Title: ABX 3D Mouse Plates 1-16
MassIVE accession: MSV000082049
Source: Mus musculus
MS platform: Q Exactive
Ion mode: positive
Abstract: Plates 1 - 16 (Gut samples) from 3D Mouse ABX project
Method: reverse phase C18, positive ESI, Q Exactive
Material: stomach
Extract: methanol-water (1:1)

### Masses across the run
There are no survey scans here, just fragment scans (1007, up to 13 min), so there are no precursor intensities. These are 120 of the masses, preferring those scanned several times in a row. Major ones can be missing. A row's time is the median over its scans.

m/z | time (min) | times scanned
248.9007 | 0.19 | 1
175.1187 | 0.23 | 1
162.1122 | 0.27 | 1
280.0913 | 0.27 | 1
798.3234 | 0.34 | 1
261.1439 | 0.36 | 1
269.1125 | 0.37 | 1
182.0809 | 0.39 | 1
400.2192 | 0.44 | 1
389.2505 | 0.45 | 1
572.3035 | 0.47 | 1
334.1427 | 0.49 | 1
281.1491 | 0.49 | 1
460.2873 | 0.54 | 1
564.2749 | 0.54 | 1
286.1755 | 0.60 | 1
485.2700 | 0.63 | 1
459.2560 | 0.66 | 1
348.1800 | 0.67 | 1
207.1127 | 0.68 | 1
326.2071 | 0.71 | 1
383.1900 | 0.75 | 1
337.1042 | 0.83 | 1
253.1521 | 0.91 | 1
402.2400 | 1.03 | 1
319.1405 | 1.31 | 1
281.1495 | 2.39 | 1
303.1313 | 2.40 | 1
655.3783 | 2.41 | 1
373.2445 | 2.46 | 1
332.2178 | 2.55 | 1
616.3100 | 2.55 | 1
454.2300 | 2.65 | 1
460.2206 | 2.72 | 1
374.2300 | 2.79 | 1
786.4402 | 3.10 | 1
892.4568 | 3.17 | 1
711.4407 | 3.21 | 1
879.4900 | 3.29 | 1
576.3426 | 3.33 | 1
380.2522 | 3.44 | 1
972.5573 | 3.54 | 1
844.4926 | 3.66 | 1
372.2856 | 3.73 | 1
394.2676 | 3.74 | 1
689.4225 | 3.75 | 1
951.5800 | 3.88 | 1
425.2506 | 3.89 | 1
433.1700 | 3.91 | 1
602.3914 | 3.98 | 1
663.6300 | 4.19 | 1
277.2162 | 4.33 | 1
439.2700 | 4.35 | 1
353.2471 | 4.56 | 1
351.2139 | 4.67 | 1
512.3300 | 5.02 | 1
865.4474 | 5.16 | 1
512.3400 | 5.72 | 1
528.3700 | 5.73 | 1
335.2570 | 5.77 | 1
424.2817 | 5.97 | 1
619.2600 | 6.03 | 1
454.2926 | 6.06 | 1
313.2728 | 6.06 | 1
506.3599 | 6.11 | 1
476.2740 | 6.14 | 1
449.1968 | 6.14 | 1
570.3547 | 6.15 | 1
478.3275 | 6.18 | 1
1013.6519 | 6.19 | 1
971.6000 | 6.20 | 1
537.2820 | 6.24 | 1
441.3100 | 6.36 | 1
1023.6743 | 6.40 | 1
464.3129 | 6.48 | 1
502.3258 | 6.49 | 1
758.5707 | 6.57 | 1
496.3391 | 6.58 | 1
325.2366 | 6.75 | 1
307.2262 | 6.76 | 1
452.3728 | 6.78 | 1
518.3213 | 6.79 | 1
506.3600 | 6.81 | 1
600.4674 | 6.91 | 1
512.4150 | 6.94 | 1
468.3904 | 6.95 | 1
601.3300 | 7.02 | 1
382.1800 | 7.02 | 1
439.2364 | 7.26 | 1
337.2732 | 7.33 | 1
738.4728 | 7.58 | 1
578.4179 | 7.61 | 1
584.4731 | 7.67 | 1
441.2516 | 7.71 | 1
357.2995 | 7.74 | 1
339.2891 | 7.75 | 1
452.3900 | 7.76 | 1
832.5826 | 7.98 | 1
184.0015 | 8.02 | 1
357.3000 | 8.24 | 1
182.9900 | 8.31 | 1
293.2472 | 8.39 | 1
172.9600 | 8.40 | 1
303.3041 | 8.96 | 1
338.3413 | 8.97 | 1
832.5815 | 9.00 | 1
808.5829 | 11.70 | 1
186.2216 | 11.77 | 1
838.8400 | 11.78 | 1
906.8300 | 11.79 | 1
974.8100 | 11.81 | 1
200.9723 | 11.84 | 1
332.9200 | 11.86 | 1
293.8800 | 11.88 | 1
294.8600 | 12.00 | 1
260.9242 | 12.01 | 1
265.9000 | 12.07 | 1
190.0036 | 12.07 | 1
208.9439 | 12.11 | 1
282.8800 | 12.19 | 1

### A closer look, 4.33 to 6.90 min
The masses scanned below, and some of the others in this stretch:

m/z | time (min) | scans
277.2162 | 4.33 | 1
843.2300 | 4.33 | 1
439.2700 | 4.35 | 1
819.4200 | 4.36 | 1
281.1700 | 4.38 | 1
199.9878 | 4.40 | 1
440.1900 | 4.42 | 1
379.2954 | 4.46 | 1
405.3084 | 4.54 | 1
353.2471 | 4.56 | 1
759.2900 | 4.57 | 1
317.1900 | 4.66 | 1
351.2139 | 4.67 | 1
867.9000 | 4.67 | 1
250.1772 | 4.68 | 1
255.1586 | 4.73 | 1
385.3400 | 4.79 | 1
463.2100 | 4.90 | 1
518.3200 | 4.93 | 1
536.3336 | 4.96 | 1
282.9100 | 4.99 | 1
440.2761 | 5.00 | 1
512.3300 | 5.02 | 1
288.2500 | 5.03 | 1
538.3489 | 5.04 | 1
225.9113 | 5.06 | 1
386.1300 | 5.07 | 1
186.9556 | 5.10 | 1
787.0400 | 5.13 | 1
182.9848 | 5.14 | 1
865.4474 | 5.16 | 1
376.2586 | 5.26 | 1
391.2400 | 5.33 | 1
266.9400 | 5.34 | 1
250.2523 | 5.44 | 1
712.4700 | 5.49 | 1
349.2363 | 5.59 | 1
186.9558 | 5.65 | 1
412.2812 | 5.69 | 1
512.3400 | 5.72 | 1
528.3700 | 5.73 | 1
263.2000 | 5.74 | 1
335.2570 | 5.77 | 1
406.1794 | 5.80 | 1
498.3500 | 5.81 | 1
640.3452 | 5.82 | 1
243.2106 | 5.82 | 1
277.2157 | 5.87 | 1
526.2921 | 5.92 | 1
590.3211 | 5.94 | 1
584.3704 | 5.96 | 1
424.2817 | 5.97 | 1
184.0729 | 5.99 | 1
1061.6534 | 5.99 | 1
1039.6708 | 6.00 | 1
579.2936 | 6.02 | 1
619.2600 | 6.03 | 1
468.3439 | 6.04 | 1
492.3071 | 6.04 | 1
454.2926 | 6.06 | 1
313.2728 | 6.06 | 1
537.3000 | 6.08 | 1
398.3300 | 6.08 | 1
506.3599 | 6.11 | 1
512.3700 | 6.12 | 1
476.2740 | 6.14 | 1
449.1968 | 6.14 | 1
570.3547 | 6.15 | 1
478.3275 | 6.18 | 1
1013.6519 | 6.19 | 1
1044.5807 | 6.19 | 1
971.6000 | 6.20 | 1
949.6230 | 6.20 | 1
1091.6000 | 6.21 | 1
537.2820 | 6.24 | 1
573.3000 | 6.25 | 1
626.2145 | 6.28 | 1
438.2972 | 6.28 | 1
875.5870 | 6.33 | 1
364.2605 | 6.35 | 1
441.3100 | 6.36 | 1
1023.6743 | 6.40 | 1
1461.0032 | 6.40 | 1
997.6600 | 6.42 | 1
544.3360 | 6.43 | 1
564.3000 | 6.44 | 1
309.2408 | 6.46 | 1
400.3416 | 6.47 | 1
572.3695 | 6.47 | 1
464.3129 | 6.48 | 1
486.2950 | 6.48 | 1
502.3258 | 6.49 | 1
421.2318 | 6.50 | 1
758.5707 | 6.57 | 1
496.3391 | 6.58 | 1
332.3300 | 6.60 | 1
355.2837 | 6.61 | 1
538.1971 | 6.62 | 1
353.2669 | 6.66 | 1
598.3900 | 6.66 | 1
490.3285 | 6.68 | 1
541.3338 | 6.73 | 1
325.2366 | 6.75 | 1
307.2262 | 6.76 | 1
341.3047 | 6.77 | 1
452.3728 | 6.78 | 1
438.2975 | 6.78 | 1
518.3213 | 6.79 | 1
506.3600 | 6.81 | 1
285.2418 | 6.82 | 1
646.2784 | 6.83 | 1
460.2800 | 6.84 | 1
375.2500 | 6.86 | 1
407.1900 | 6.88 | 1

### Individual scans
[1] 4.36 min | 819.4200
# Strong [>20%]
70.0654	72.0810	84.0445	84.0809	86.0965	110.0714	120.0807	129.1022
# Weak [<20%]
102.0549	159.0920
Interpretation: Low-mass fragments fit 159.0920 C10H11N2+, 129.1022 C6H13N2O+, 120.0807 C8H10N+, 110.0714 C5H8N3+, 102.0549 C4H8NO2+, 86.0965 C5H12N+, 84.0809 C5H10N+, 84.0445 C4H6NO+, 72.0810 C4H10N+, 70.0654 C4H8N+. Commonly read as 159.0920 (tryptophan immonium), 120.0807 (phenylalanine immonium), 110.0714 (histidine immonium), though other structures fit.

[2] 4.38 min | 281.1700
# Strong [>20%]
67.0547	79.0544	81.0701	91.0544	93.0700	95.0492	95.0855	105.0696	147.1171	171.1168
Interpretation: Low-mass fragments fit 147.1171 C11H15+, 95.0855 C7H11+, 95.0492 C6H7O+, 93.0700 C7H9+, 91.0544 C7H7+, 81.0701 C6H9+, 79.0544 C6H7+, 67.0547 C5H7+. Commonly read as 91.0544 (benzyl or tropylium), though other structures fit. Candidate ion formulas, none certain: C11H25N2O6+, score 0.09.

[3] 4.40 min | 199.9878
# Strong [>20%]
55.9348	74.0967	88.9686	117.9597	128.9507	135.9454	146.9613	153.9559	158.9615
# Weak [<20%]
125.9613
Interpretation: Likely inorganic or metal-containing ion. Confidence 0.80.

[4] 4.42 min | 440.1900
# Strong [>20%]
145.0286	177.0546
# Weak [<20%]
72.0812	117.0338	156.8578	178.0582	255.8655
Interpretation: Candidate ion formulas, none certain: C21H30NO9+, score 0.32.

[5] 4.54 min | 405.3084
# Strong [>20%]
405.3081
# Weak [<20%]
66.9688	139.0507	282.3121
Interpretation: Ion formula C22H42N2NaO3+; adduct and structure open. This ion alone may not settle the call.

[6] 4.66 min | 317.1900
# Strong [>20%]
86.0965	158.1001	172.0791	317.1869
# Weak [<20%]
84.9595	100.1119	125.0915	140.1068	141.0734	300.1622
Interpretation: Likely formula C15H28N2O3S ([M+H]+, ion C15H29N2O3S+). Confidence 0.89. Likely class: Carboxylic acids and derivatives.
Peak assignments:
  m/z 317.1869 precursor
  m/z 300.1622 C15H26NO3S+
  m/z 172.0791 C8H14NOS+
  m/z 158.1001 C8H16NS+
  m/z 141.0734 C8H13S+
  m/z 140.1068 C8H14NO+
  m/z 100.1119 C6H14N+
  m/z 86.0965 C5H12N+

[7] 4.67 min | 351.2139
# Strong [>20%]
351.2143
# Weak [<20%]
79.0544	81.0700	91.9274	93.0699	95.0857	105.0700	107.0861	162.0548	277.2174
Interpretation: Ion formula probably C18H32NaO5+. The call may need more than this one scan. Confidence 0.51.
Peak assignments:
  m/z 351.2143 precursor
  m/z 107.0861 C8H11+
  m/z 105.0700 C8H9+
  m/z 95.0857 C7H11+
  m/z 93.0699 C7H9+
  m/z 81.0700 C6H9+
  m/z 79.0544 C6H7+

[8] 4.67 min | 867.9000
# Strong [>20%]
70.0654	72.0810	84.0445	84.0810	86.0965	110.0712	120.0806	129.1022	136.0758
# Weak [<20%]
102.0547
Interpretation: Low-mass fragments fit 136.0758 C8H10NO+, 129.1022 C6H13N2O+, 120.0806 C8H10N+, 110.0712 C5H8N3+, 102.0547 C4H8NO2+, 86.0965 C5H12N+, 84.0810 C5H10N+, 84.0445 C4H6NO+, 72.0810 C4H10N+, 70.0654 C4H8N+. Commonly read as 136.0758 (tyrosine immonium), 120.0806 (phenylalanine immonium), 110.0712 (histidine immonium), though other structures fit.

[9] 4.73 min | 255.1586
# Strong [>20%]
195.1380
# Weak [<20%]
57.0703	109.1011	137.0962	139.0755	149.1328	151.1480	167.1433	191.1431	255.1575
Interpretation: Likely formula C14H22O4 ([M+H]+, ion C14H23O4+). Confidence 0.90.
Peak assignments:
  m/z 255.1575 precursor
  m/z 195.1380 C12H19O2+
  m/z 191.1431 C13H19O+
  m/z 167.1433 C11H19O+
  m/z 151.1480 C11H19+
  m/z 149.1328 C11H17+
  m/z 139.0755 C8H11O2+
  m/z 137.0962 C9H13O+
  m/z 109.1011 C8H13+
  m/z 57.0703 C4H9+

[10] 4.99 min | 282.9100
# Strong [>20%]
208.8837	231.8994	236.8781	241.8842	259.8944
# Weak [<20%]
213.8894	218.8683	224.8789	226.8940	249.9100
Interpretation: Likely inorganic or metal-containing ion. Confidence 0.80.

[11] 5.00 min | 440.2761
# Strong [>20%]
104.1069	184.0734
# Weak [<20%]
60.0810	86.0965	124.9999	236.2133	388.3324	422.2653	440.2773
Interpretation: Lipid: LPC 12:0 (C20H42NO7P, [M+H]+). Branching and the place of the chain on the backbone are not determined.
Peak assignments:
  m/z 440.2773 precursor
  m/z 184.0734 C5H15NO4P+
  m/z 104.1069 C5H14NO+
  m/z 86.0965 C5H12N+

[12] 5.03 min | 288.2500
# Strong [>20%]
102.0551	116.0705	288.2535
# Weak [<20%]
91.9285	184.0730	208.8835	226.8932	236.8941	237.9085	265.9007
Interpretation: Unknown.

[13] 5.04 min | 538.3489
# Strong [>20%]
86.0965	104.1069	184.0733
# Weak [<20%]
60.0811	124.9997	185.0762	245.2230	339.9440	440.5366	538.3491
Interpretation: Lipid LPC 18:1;O (C26H52NO8P, [M+H]+); chains and positions are not fixed. Confidence 0.91.
Peak assignments:
  m/z 538.3491 precursor
  m/z 184.0733 C5H15NO4P+
  m/z 104.1069 C5H14NO+
  m/z 86.0965 C5H12N+
  m/z 60.0811 C3H10N+

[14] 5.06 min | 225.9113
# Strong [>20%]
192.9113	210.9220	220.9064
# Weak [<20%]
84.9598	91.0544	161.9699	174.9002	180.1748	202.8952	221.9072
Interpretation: Likely inorganic or metal-containing ion. Confidence 0.80.

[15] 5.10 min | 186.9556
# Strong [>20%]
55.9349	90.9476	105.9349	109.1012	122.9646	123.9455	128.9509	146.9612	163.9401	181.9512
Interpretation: Likely inorganic or metal-containing ion. Confidence 0.80.

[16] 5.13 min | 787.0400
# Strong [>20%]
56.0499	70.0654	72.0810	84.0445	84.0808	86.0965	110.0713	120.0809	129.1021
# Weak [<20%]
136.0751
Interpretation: Low-mass fragments fit 129.1021 C6H13N2O+, 120.0809 C8H10N+, 110.0713 C5H8N3+, 86.0965 C5H12N+, 84.0808 C5H10N+, 84.0445 C4H6NO+, 72.0810 C4H10N+, 70.0654 C4H8N+, 56.0499 C3H6N+. Commonly read as 120.0809 (phenylalanine immonium), 110.0713 (histidine immonium), 86.0965 (leucine or isoleucine immonium), though other structures fit.

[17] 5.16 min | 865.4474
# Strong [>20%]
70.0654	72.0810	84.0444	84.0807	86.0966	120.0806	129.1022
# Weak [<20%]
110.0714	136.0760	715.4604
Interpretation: Low-mass fragments fit 136.0760 C8H10NO+, 129.1022 C6H13N2O+, 120.0806 C8H10N+, 110.0714 C5H8N3+, 86.0966 C5H12N+, 84.0807 C5H10N+, 84.0444 C4H6NO+, 72.0810 C4H10N+, 70.0654 C4H8N+. Commonly read as 136.0760 (tyrosine immonium), 120.0806 (phenylalanine immonium), 86.0966 (leucine or isoleucine immonium), though other structures fit.

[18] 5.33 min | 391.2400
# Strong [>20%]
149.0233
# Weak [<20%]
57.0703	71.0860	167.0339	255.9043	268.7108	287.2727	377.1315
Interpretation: Low-mass fragments fit 71.0860 C5H11+, 57.0703 C4H9+.

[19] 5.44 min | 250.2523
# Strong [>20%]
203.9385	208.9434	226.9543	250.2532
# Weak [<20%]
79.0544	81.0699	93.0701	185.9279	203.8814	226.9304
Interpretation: Ion formula probably C17H32N+. The call may need more than this one scan. Much of the strong signal is not assigned to this ion.

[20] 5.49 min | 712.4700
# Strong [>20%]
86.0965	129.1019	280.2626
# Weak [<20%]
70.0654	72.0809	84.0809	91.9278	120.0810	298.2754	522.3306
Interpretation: Low-mass fragments fit 129.1019 C6H13N2O+, 120.0810 C8H10N+, 86.0965 C5H12N+, 84.0809 C5H10N+, 72.0809 C4H10N+, 70.0654 C4H8N+. Commonly read as 86.0965 (leucine or isoleucine immonium), though other structures fit.

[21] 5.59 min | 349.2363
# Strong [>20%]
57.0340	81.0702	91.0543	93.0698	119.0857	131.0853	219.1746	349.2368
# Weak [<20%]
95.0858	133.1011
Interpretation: Ion formula C21H33O4+; adduct and structure open. Confidence 0.98.
Peak assignments:
  m/z 349.2368 precursor
  m/z 219.1746 C15H23O+
  m/z 133.1011 C10H13+
  m/z 131.0853 C10H11+
  m/z 119.0857 C9H11+
  m/z 95.0858 C7H11+
  m/z 93.0698 C7H9+
  m/z 91.0543 C7H7+
  m/z 81.0702 C6H9+
  m/z 57.0340 C3H5O+

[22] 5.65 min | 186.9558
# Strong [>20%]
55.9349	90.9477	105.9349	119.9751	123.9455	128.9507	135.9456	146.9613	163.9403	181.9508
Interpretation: Likely inorganic or metal-containing ion. Confidence 0.80.

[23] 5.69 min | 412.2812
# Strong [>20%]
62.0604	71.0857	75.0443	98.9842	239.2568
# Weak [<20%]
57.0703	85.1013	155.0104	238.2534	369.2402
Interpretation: Probably LPE O-14:0, C19H42NO6P, as [M+H]+. Confidence 0.75.
Peak assignments:
  m/z 369.2402 C17H38O6P+
  m/z 238.2534 C16H32N+
  m/z 155.0104 C3H8O5P+
  m/z 98.9842 H4O4P+
  m/z 85.1013 C6H13+
  m/z 75.0443 C3H7O2+
  m/z 71.0857 C5H11+
  m/z 62.0604 C2H8NO+
  m/z 57.0703 C4H9+

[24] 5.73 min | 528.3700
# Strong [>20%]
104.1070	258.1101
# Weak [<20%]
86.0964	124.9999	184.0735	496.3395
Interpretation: Low-mass fragments fit 104.1070 C5H14NO+, 86.0964 C5H12N+. Commonly read as 104.1070 (choline), though other structures fit.

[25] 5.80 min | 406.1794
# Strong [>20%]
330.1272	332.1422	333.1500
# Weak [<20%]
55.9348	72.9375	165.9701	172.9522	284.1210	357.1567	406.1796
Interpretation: Reads as iron adduct ion (FeC18H37NO3Cl+). Confidence 0.54.

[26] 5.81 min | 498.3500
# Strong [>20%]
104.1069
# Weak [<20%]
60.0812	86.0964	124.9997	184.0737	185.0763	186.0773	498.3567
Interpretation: Low-mass fragments fit 104.1069 C5H14NO+, 86.0964 C5H12N+. Commonly read as 104.1069 (choline), though other structures fit.

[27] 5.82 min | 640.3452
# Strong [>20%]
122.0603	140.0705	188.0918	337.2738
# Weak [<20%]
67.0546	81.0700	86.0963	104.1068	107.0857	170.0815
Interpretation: Ion formula C29H55NO12P+; adduct and structure open. Confidence 0.93. Likely class: Glycerophospholipids.
Peak assignments:
  m/z 337.2738 C21H37O3+
  m/z 188.0918 C8H14NO4+
  m/z 170.0815 C8H12NO3+
  m/z 140.0705 C7H10NO2+
  m/z 122.0603 C7H8NO+
  m/z 107.0857 C8H11+
  m/z 104.1068 C5H14NO+
  m/z 86.0963 C5H12N+
  m/z 81.0700 C6H9+
  m/z 67.0546 C5H7+

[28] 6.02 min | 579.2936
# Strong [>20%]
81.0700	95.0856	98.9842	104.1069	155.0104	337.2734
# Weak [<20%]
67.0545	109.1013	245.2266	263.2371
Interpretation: Ion formula probably C27H48O11P+. Confidence 0.81. Likely class: Glycerophospholipids.
Peak assignments:
  m/z 337.2734 C21H37O3+
  m/z 263.2371 C18H31O+
  m/z 245.2266 C18H29+
  m/z 155.0104 C3H8O5P+
  m/z 109.1013 C8H13+
  m/z 98.9842 H4O4P+
  m/z 95.0856 C7H11+
  m/z 81.0700 C6H9+
  m/z 67.0545 C5H7+

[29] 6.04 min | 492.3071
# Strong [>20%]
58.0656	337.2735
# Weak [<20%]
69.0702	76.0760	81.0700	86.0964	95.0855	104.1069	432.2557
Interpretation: Likely formula C24H46NO7P ([M+H]+, ion C24H47NO7P+). Confidence 0.93. Likely class: Glycerophospholipids.
Peak assignments:
  m/z 337.2735 C21H37O3+
  m/z 104.1069 C5H14NO+
  m/z 76.0760 C3H10NO+
  m/z 58.0656 C3H8N+
Chance of each structure for C24H46NO7P [M+H]+:
  CCCCCC=CCC=CCCCCCCCC(=O)OCC(O)COP(=O)(O)OCCNC (in silico) 16%
  CCCCCC=CCC=CCCCCCCCC(=O)OC(CO)COP(=O)(O)OCCNC (in silico) 6%
  none of these 78%

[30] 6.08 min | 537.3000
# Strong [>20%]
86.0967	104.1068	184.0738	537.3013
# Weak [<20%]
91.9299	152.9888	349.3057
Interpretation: Low-mass fragments fit 104.1068 C5H14NO+, 86.0967 C5H12N+. Commonly read as 104.1068 (choline), though other structures fit.

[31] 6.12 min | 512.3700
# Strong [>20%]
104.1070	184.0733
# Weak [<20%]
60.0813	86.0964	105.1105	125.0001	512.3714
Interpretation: Ion formula C25H55NO7P+; adduct and structure open. Confidence 0.99. Likely class: Glycerophospholipids.
Peak assignments:
  m/z 512.3714 precursor
  m/z 184.0733 C5H15NO4P+
  m/z 125.0001 C2H6O4P+
  m/z 104.1070 C5H14NO+
  m/z 86.0964 C5H12N+

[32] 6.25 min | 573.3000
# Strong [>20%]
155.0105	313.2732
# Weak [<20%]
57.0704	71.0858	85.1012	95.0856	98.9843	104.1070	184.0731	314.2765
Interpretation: Probably LPI 16:0, C25H49O12P, as [M+H]+. Confidence 0.77.
Peak assignments:
  m/z 313.2732 C19H37O3+
  m/z 155.0105 C3H8O5P+
  m/z 98.9843 H4O4P+
  m/z 95.0856 C7H11+
  m/z 85.1012 C6H13+
  m/z 71.0858 C5H11+
  m/z 57.0704 C4H9+

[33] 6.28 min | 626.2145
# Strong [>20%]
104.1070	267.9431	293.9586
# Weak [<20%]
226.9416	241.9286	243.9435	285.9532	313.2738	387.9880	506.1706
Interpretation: Low-mass fragments fit 104.1070 C5H14NO+. Commonly read as 104.1070 (choline), though other structures fit.

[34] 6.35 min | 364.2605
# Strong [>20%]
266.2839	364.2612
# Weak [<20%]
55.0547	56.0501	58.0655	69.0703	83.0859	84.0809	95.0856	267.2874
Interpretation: Ion formula C18H39NO4P+; adduct and structure open. Confidence 0.94.
Peak assignments:
  m/z 364.2612 precursor
  m/z 266.2839 C18H36N+
  m/z 84.0809 C5H10N+

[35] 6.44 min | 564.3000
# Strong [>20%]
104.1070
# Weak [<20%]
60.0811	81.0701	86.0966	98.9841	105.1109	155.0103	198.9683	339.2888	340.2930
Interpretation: Low-mass fragments fit 104.1070 C5H14NO+, 86.0966 C5H12N+. Commonly read as 104.1070 (choline), though other structures fit.

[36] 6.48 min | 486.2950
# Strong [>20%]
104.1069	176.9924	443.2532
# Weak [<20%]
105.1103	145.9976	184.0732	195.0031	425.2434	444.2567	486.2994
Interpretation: Ion formula C23H46NNaO6P+; adduct and structure open. Confidence 1.00.
Peak assignments:
  m/z 486.2994 precursor
  m/z 443.2532 C21H41NaO6P+
  m/z 425.2434 C21H39NaO5P+
  m/z 195.0031 C3H9NaO6P+
  m/z 176.9924 C3H7NaO5P+
  m/z 145.9976 C2H6NNaO3P+
  m/z 104.1069 C5H14NO+

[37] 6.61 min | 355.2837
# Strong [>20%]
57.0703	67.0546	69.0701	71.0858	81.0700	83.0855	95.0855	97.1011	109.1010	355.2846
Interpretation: Ion formula C21H39O4+; adduct and structure open. Confidence 1.00.
Peak assignments:
  m/z 355.2846 precursor
  m/z 109.1010 C8H13+
  m/z 97.1011 C7H13+
  m/z 95.0855 C7H11+
  m/z 83.0855 C6H11+
  m/z 81.0700 C6H9+
  m/z 71.0858 C5H11+
  m/z 69.0701 C5H9+
  m/z 67.0546 C5H7+
  m/z 57.0703 C4H9+

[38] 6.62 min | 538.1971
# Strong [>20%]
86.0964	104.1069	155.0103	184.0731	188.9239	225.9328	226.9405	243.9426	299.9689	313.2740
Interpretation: Low-mass fragments fit 104.1069 C5H14NO+, 86.0964 C5H12N+. Commonly read as 104.1069 (choline), though other structures fit.

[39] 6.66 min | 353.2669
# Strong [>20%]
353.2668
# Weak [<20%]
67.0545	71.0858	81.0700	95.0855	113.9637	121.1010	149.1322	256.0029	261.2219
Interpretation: Ion formula C21H37O4+; adduct and structure open. Confidence 0.97.
Peak assignments:
  m/z 353.2668 precursor
  m/z 261.2219 C18H29O+
  m/z 149.1322 C11H17+
  m/z 121.1010 C9H13+
  m/z 95.0855 C7H11+
  m/z 81.0700 C6H9+
  m/z 71.0858 C5H11+
  m/z 67.0545 C5H7+

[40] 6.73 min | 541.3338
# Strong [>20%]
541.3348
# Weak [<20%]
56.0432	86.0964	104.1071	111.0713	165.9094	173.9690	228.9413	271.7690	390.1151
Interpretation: Low-mass fragments fit 104.1071 C5H14NO+, 86.0964 C5H12N+. Commonly read as 104.1071 (choline), 86.0964 (leucine or isoleucine immonium), though other structures fit.

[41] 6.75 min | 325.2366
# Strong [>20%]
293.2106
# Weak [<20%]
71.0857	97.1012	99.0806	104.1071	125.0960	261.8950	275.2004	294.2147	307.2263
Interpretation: Ion formula C19H33O4+; adduct and structure open. Confidence 1.00. Likely class: Fatty Acyls.
Peak assignments:
  m/z 307.2263 C19H31O3+
  m/z 293.2106 C18H29O3+
  m/z 275.2004 C18H27O2+
  m/z 125.0960 C8H13O+
  m/z 99.0806 C6H11O+
  m/z 71.0857 C5H11+

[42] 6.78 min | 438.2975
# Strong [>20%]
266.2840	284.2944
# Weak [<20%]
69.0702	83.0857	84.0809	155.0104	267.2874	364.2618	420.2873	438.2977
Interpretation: Lipid LPE O-16:1 (C21H44NO6P, [M+H]+), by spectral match. Double-bond position and branching are not determined.
Peak assignments:
  m/z 438.2977 precursor
  m/z 420.2873 C21H43NO5P+
  m/z 364.2618 C18H39NO4P+
  m/z 284.2944 C18H38NO+
  m/z 266.2840 C18H36N+
  m/z 155.0104 C3H8O5P+
  m/z 84.0809 C5H10N+
  m/z 83.0857 C6H11+

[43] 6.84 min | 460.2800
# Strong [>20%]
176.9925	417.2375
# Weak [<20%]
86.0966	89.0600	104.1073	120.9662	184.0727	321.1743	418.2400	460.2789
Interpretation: Comes out with scan 42, and together they fit one molecule, C21H44NO6P, as [M+H]+ there and [M+Na]+ here. That would make the ion C21H44NNaO6P+.
Peak assignments:
  m/z 460.2789 precursor
  m/z 417.2375 C19H39NaO6P+
  m/z 176.9925 C3H7NaO5P+
  m/z 104.1073 C5H14NO+
  m/z 86.0966 C5H12N+

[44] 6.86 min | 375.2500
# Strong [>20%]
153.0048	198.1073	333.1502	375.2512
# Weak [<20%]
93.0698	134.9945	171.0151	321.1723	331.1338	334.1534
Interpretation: Ion formula C21H36NaO4+; adduct and structure open. This ion alone may not settle the call. Much of the strong signal is not assigned to this ion.

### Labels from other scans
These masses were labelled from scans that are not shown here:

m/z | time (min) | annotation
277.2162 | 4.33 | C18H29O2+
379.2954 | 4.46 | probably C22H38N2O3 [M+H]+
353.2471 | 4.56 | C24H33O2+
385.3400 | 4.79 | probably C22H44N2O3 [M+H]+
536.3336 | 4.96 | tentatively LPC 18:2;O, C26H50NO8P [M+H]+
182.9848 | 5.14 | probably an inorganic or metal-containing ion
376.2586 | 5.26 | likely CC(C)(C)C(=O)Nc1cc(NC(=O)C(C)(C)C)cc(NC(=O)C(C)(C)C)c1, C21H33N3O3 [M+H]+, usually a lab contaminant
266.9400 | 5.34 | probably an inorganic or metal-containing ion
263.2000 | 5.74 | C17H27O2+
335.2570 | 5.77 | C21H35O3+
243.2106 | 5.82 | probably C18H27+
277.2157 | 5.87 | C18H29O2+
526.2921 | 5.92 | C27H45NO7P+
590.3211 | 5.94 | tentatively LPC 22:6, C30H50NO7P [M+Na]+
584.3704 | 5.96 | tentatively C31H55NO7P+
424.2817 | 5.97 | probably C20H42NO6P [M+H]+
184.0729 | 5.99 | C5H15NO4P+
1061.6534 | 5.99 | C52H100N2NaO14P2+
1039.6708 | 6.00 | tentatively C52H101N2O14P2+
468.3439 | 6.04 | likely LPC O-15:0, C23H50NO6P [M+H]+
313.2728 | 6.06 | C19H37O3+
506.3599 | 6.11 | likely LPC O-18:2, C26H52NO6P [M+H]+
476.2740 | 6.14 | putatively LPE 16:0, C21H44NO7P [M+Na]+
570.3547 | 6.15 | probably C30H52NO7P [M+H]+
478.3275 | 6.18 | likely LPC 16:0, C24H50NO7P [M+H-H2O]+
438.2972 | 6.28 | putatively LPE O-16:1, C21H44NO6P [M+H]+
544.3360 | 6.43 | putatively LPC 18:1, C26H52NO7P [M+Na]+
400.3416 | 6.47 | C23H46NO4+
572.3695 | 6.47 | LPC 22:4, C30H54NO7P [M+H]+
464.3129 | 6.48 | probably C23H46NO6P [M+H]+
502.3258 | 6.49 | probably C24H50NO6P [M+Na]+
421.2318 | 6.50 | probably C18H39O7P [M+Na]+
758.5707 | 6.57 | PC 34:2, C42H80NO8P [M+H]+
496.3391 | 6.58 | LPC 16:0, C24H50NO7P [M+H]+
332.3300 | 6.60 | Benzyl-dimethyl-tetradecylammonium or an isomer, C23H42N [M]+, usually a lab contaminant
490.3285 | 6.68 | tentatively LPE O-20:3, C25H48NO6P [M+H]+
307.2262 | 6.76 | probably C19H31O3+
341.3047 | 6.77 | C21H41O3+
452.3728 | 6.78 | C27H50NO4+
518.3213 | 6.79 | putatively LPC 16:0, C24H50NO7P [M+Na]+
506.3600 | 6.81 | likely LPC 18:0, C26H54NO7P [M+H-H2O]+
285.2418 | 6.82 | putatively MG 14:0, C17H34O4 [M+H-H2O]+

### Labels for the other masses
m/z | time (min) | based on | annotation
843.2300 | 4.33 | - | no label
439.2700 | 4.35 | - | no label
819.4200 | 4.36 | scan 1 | no label
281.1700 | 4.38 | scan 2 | no label
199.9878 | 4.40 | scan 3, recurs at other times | probably an inorganic or metal-containing ion (perhaps background, or a peak's tail)
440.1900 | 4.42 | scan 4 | no label
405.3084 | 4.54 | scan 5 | probably C22H42N2NaO3+
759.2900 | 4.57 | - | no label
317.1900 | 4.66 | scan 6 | probably C15H28N2O3S [M+H]+
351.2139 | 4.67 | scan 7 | tentatively C18H32NaO5+
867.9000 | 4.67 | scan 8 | no label
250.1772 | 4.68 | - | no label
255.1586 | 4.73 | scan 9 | probably C14H22O4 [M+H]+
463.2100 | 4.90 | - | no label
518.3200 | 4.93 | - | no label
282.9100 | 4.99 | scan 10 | probably an inorganic or metal-containing ion
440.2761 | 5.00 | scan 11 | LPC 12:0, C20H42NO7P [M+H]+
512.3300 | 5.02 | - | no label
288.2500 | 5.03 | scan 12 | no label
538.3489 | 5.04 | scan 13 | LPC 18:1;O, C26H52NO8P [M+H]+
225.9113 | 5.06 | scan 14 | probably an inorganic or metal-containing ion
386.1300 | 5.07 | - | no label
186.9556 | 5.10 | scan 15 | probably an inorganic or metal-containing ion
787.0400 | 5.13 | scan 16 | no label
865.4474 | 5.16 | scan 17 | no label
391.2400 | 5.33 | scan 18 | no label
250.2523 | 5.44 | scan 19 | tentatively C17H32N+ (the spectrum may be mixed)
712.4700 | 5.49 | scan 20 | no label
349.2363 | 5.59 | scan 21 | C21H33O4+
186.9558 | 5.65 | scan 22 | probably an inorganic or metal-containing ion
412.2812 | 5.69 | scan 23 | likely LPE O-14:0, C19H42NO6P [M+H]+
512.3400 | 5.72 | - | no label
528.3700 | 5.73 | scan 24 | no label
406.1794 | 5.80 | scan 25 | probably an iron adduct ion
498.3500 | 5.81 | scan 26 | no label
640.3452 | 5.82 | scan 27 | C29H55NO12P+
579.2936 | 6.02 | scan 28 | tentatively C27H48O11P+
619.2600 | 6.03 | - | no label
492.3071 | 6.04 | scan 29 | probably C24H46NO7P [M+H]+
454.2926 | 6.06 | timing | probably [M+H]+ of the molecule that gives 476.2740 (putatively LPE 16:0)
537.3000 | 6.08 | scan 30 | no label
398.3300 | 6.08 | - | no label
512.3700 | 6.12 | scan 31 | C25H55NO7P+
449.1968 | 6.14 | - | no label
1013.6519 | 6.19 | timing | probably [2M+Na]+ of the molecule that gives 478.3275 (likely LPC 16:0)
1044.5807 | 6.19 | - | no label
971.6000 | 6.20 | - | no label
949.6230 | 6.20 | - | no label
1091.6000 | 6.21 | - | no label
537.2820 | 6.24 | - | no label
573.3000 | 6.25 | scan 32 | likely LPI 16:0, C25H49O12P [M+H]+
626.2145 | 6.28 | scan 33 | no label
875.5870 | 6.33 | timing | probably [2M+H]+ of the molecule that gives 438.2972 (putatively LPE O-16:1)
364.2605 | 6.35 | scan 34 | C18H39NO4P+
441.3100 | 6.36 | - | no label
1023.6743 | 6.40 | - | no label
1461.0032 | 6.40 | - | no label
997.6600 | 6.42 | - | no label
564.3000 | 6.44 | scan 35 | no label
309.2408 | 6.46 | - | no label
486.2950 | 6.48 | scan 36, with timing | probably [M+Na]+ of the molecule that gives 464.3129 (C23H46NO6P)
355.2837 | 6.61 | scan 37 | C21H39O4+
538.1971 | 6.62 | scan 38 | no label
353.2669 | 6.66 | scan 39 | C21H37O4+
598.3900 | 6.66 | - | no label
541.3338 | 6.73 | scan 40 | no label
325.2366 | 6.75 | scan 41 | C19H33O4+
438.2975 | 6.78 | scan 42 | putatively LPE O-16:1, C21H44NO6P [M+H]+
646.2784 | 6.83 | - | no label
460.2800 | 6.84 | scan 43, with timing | probably [M+Na]+ of the molecule that gives 438.2975 (putatively LPE O-16:1)
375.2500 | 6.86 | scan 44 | probably C21H36NaO4+ (the spectrum may be mixed)
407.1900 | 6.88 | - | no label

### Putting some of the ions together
- At 6.14 min, 2 masses probably come from one molecule, putatively LPE 16:0 (C21H44NO7P): 476.2740 [M+Na]+ and 454.2926 [M+H]+.
- At 6.18 min, 2 masses probably come from one molecule, likely LPC 16:0 (C24H50NO7P): 478.3275 [M+H-H2O]+ and 1013.6519 [2M+Na]+.
- At 6.28 min, 2 masses probably come from one molecule, putatively LPE O-16:1 (C21H44NO6P): 438.2972 [M+H]+ and 875.5870 [2M+H]+.
- At 6.48 min, 2 masses probably come from one molecule, C23H46NO6P: 464.3129 [M+H]+ and 486.2950 [M+Na]+.
- At 6.78 min, 2 masses probably come from one molecule, putatively LPE O-16:1 (C21H44NO6P): 438.2975 [M+H]+ and 460.2800 [M+Na]+.